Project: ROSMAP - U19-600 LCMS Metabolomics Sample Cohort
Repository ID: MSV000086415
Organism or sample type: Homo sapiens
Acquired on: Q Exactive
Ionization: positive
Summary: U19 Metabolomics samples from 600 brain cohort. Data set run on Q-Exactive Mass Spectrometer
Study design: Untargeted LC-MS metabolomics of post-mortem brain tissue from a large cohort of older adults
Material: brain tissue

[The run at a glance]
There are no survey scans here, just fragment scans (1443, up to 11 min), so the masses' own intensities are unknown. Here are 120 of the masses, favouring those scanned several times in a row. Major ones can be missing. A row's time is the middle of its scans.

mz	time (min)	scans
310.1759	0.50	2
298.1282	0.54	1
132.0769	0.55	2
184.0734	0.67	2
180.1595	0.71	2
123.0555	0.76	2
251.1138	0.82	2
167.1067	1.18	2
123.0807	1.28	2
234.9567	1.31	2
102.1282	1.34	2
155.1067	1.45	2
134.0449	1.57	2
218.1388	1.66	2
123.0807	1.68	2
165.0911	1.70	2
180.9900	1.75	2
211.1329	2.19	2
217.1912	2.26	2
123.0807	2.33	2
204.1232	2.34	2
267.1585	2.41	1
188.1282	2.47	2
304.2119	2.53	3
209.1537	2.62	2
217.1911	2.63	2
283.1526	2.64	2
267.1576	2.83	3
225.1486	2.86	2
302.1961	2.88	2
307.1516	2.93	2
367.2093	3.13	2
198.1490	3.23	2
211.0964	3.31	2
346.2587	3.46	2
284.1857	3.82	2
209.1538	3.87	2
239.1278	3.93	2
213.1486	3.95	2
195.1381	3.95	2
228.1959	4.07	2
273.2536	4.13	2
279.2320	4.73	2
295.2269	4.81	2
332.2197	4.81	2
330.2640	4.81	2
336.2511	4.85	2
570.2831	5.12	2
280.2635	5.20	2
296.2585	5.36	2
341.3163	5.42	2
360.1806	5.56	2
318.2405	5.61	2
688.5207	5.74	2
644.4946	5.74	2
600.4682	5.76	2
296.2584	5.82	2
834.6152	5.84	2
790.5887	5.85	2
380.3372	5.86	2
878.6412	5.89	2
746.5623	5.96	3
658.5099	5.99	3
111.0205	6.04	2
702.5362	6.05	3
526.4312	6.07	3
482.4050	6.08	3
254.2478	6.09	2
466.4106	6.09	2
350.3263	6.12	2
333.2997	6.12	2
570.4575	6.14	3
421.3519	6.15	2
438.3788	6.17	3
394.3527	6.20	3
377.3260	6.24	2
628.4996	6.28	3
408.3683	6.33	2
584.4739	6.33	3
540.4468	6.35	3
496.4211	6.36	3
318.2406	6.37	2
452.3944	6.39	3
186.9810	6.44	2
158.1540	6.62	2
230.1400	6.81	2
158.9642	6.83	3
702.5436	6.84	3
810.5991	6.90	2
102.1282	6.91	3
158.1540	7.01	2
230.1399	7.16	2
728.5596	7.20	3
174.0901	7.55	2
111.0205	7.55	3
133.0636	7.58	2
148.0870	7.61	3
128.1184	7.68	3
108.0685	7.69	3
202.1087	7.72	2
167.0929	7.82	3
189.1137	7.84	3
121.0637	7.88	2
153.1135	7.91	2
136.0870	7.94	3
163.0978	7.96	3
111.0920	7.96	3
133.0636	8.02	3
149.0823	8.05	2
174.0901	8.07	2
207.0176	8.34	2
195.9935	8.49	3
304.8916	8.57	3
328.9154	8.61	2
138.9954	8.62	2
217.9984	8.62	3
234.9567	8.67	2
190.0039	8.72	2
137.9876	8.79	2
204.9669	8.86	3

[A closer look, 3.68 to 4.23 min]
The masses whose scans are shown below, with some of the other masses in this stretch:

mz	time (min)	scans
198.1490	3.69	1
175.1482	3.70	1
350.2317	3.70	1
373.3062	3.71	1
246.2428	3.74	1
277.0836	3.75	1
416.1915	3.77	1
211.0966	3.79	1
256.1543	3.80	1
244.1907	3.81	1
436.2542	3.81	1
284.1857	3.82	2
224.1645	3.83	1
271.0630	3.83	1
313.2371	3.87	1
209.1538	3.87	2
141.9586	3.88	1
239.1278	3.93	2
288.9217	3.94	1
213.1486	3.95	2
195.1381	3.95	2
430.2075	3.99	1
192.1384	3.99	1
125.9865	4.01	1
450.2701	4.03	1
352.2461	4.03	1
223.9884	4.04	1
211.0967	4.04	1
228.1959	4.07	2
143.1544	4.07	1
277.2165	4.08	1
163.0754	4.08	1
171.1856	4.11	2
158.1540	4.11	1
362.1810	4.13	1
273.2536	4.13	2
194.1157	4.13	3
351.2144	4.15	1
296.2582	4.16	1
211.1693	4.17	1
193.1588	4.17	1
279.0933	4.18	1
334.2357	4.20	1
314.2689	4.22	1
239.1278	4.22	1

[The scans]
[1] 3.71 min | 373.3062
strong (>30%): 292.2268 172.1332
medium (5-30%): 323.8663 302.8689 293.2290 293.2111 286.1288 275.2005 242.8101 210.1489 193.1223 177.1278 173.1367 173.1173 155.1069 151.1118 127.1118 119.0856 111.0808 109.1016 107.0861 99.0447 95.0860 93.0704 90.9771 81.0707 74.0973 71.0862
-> Ion formula probably C20H41N2O4+. This ion alone may not settle the call. Estimated probability 0.57.
Peak assignments: 71.0862: C5H11+; 74.0973: C4H12N+; 81.0707: C6H9+; 93.0704: C7H9+; 95.0860: C7H11+; 99.0447: C5H7O2+; 107.0861: C8H11+; 109.1016: C8H13+; 111.0808: C7H11O+; 119.0856: C9H11+; 127.1118: C8H15O+; 151.1118: C10H15O+; 155.1069: C9H15O2+; 172.1332: C9H18NO2+; 173.1173: C9H17O3+; 177.1278: C12H17O+; 193.1223: C12H17O2+

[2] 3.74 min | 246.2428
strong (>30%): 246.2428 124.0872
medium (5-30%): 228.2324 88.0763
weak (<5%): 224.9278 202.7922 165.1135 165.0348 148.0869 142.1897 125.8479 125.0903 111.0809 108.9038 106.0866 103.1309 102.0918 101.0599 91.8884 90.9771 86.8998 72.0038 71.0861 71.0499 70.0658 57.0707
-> Ion formula C14H32NO2+; adduct and structure open.

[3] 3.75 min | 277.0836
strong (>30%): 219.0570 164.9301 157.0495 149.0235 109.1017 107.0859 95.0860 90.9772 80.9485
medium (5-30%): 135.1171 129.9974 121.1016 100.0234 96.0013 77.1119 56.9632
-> Ion formula probably C13H18KO4+. This ion alone may not settle the call. Some main peaks are unassigned, so the spectrum may be mixed.

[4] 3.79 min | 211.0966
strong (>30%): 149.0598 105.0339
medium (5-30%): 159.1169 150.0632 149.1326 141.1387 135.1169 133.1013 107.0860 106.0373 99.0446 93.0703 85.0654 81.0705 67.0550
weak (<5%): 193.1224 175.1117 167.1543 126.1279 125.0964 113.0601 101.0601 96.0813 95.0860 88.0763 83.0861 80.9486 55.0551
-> Ion C11H15O4+, likely [M+H]+ of C11H14O4; structure open. Estimated probability 0.80.
Structure candidates for C11H14O4 [M+H]+, most likely first: 2-(2-Hydroxyethoxy)ethyl benzoate, O=C(OCCOCCO)c1ccccc1: 0.32; something else: 0.68
Peak assignments: 67.0550: C5H7+; 81.0705: C6H9+; 85.0654: C5H9O+; 93.0703: C7H9+; 95.0860: C7H11+; 99.0446: C5H7O2+; 105.0339: C7H5O+; 107.0860: C8H11+; 133.1013: C10H13+; 149.0598: C9H9O2+

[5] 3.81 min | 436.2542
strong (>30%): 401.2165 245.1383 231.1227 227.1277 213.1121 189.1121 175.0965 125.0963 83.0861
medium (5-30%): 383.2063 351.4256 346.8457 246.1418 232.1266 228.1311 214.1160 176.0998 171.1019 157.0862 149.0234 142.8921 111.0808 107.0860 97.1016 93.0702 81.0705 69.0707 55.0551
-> Ion formula probably C20H38NO9+.
Peak assignments: 55.0551: C4H7+; 69.0707: C5H9+; 81.0705: C6H9+; 83.0861: C6H11+; 93.0702: C7H9+; 97.1016: C7H13+; 107.0860: C8H11+; 111.0808: C7H11O+; 125.0963: C8H13O+; 149.0234: C8H5O3+; 157.0862: C8H13O3+; 171.1019: C9H15O3+; 175.0965: C8H15O4+; 189.1121: C9H17O4+; 213.1121: C11H17O4+; 227.1277: C12H19O4+; 231.1227: C11H19O5+; 245.1383: C12H21O5+

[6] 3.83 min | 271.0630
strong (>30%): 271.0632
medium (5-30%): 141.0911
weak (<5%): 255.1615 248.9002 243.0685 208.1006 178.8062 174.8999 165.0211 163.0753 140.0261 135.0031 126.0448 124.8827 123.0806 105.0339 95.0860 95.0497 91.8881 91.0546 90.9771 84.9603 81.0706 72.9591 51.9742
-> Neutral losses: CO to 243.0685. Fragments with one fitting formula: 141.0911 C8H13O2+, 123.0806 C8H11O+, 95.0860 C7H11+, 95.0497 C6H7O+, 91.0546 C7H7+.

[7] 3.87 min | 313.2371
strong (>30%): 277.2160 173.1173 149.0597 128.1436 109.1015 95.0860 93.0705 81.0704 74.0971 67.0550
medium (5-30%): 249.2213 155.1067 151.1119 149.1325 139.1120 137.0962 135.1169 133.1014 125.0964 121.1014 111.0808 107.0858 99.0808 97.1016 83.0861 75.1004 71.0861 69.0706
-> Ion C18H33O4+, likely [M+H]+ of C18H32O4; structure open. Estimated probability 0.80.
Peak assignments: 67.0550: C5H7+; 69.0706: C5H9+; 71.0861: C5H11+; 81.0704: C6H9+; 83.0861: C6H11+; 93.0705: C7H9+; 95.0860: C7H11+; 97.1016: C7H13+; 99.0808: C6H11O+; 107.0858: C8H11+; 109.1015: C8H13+; 111.0808: C7H11O+; 121.1014: C9H13+; 125.0964: C8H13O+; 133.1014: C10H13+; 135.1169: C10H15+; 137.0962: C9H13O+; 139.1120: C9H15O+; 149.0597: C9H9O2+; 149.1325: C11H17+; 151.1119: C10H15O+; 155.1067: C9H15O2+; 173.1173: C9H17O3+; 249.2213: C17H29O+

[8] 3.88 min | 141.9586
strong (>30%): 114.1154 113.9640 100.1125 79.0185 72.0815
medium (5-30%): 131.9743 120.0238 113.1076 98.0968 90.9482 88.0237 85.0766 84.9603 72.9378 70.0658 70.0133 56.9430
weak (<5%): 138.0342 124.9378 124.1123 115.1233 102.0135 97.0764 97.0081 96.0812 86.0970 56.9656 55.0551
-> Reads as iron adduct ion (FeC3H4NO2+). A better scan would help confirm this. Estimated probability 0.95.

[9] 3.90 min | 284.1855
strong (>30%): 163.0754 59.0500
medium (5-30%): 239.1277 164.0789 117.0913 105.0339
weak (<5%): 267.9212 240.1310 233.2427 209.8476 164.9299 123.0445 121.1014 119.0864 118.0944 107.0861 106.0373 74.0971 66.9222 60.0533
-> Ion formula probably C15H26NO4+. Some main peaks are unassigned, so the spectrum may be mixed.

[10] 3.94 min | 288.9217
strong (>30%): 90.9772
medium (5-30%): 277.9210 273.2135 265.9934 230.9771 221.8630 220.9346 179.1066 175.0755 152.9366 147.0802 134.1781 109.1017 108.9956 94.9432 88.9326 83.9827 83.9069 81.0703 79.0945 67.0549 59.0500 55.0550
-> Reads as inorganic or metal-containing ion. A better scan would help confirm this. Estimated probability 0.78.

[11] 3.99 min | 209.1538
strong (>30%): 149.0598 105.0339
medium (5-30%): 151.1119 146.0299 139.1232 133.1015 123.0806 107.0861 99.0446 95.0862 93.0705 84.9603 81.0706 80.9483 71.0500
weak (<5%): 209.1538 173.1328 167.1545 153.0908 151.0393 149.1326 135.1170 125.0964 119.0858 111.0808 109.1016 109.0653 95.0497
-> Ion formula probably C13H21O2+. Some main peaks are unassigned, so the spectrum may be mixed.

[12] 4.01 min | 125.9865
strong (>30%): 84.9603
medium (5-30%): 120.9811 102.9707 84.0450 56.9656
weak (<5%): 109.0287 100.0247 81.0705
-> Reads as calcium adduct ion (CaC3H4NO2+). Estimated probability 0.65.

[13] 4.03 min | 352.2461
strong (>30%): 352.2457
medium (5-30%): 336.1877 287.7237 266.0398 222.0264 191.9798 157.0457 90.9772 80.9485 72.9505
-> Ion formula C18H35NNaO4+; adduct and structure open. This ion alone may not settle the call.

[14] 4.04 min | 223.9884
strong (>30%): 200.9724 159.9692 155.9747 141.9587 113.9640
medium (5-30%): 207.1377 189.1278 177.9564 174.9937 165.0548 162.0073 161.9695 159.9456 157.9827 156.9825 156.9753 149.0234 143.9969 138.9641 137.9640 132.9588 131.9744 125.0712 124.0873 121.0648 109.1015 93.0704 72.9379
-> Reads as inorganic or metal-containing ion. Estimated probability 0.80.

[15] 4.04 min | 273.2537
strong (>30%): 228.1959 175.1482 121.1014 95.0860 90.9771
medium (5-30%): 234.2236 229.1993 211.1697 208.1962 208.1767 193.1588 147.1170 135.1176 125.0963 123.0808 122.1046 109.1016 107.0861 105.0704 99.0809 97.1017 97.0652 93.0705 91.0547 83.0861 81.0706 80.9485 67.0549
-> Candidate ion formulas, none certain: C15H33N2O2+, score 0.31. Neutral losses: C2H7N to 228.1959. Fragments with one fitting formula: 99.0809 C6H11O+, 97.1017 C7H13+, 83.0861 C6H11+.

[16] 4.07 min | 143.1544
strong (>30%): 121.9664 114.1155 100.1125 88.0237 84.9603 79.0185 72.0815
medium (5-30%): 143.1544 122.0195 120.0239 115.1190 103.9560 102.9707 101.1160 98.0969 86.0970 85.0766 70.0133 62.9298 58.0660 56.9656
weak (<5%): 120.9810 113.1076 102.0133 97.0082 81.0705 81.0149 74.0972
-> Ion C8H19N2+, likely [M+H]+ of C8H18N2; structure open. Some main peaks are unassigned, so the spectrum may be mixed.

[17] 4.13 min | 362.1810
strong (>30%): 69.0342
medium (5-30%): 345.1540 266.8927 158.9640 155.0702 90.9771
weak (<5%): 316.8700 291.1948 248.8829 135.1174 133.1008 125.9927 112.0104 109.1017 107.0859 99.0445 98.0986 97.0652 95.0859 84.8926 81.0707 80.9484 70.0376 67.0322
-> Ion C16H28NO8+, likely [M+NH4]+ of C16H24O8; structure open. Estimated probability 0.79.
Structure candidates for C16H24O8 [M+NH4]+, most likely first: CC1CC(=O)OC(C)CC(=O)OC(C)CC(=O)OC(C)CC(=O)O1: 0.49; CCC1OC(=O)C(CC)OC(=O)C(CC)OC(=O)C(CC)OC1=O: 0.04; something else: 0.47
Peak assignments: 69.0342: C4H5O+; 95.0859: C7H11+; 99.0445: C5H7O2+; 155.0702: C8H11O3+

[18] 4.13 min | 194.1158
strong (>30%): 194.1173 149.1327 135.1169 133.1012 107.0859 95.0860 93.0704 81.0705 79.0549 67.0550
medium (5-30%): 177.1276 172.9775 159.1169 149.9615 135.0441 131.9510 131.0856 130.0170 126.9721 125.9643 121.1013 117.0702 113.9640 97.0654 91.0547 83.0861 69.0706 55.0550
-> Fragments with one fitting formula: 135.1169 C10H15+, 133.1012 C10H13+, 131.0856 C10H11+, 121.1013 C9H13+, 97.0654 C6H9O+, 95.0860 C7H11+, 83.0861 C6H11+, 81.0705 C6H9+.

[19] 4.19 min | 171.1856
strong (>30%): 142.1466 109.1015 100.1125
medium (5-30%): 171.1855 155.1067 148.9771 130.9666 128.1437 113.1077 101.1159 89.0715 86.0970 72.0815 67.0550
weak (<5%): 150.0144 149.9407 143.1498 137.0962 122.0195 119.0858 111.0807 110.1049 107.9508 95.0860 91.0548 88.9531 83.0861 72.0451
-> Ion C10H23N2+, likely [M+H]+ of C10H22N2; structure open. Estimated probability 0.84.
Peak assignments: 67.0550: C5H7+; 72.0815: C4H10N+; 83.0861: C6H11+; 86.0970: C5H12N+; 100.1125: C6H14N+; 113.1077: C6H13N2+; 128.1437: C8H18N+; 171.1855: precursor

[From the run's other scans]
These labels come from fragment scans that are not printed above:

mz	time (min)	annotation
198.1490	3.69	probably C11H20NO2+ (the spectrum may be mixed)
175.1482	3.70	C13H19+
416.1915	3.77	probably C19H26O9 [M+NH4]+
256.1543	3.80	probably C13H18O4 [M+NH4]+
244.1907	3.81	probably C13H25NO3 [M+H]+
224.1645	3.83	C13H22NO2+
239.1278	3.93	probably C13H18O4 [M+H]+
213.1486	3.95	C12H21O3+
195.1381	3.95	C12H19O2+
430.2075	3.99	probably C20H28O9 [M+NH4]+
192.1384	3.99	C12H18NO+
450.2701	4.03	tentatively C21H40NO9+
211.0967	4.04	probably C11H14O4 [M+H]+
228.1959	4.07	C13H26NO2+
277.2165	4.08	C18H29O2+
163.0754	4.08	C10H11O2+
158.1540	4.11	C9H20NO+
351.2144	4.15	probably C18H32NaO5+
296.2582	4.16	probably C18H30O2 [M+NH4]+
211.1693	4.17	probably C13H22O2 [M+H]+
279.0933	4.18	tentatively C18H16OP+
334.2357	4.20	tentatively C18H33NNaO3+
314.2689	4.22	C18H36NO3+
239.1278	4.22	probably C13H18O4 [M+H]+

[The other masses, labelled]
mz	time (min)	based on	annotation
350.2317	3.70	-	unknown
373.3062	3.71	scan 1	tentatively C20H41N2O4+
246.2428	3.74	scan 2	probably C14H32NO2+
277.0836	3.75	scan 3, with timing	probably [M+K]+ of the molecule that gives 256.1543 (C13H18O4)
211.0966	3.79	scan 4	probably C11H14O4 [M+H]+
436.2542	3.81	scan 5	tentatively C20H38NO9+
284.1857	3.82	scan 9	tentatively C15H26NO4+ (the spectrum may be mixed)
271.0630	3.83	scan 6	unknown
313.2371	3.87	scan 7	probably C18H32O4 [M+H]+
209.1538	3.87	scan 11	tentatively C13H21O2+ (the spectrum may be mixed)
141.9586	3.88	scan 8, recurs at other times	probably an iron adduct ion (perhaps background, or a peak's tail)
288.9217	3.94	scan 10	probably an inorganic or metal-containing ion
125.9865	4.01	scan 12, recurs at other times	probably a calcium adduct ion (perhaps background, or a peak's tail)
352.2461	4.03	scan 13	probably C18H35NNaO4+
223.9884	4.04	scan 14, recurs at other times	probably an inorganic or metal-containing ion (perhaps background, or a peak's tail)
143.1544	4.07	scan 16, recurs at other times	probably C8H18N2 [M+H]+ (the spectrum may be mixed) (perhaps background, or a peak's tail)
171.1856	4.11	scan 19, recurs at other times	probably C10H22N2 [M+H]+ (perhaps background, or a peak's tail)
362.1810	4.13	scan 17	probably C16H24O8 [M+NH4]+
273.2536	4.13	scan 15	unknown
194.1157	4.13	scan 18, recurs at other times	unknown (perhaps background, or a peak's tail)
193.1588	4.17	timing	probably [M+H-H2O]+ of the molecule that gives 211.1693 (C13H22O2)

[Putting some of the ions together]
- At 3.80 min, 2 masses probably come from one molecule, C13H18O4: 256.1543 [M+NH4]+ and 277.0836 [M+K]+.
- At 4.17 min, 2 masses probably come from one molecule, C13H22O2: 211.1693 [M+H]+ and 193.1588 [M+H-H2O]+.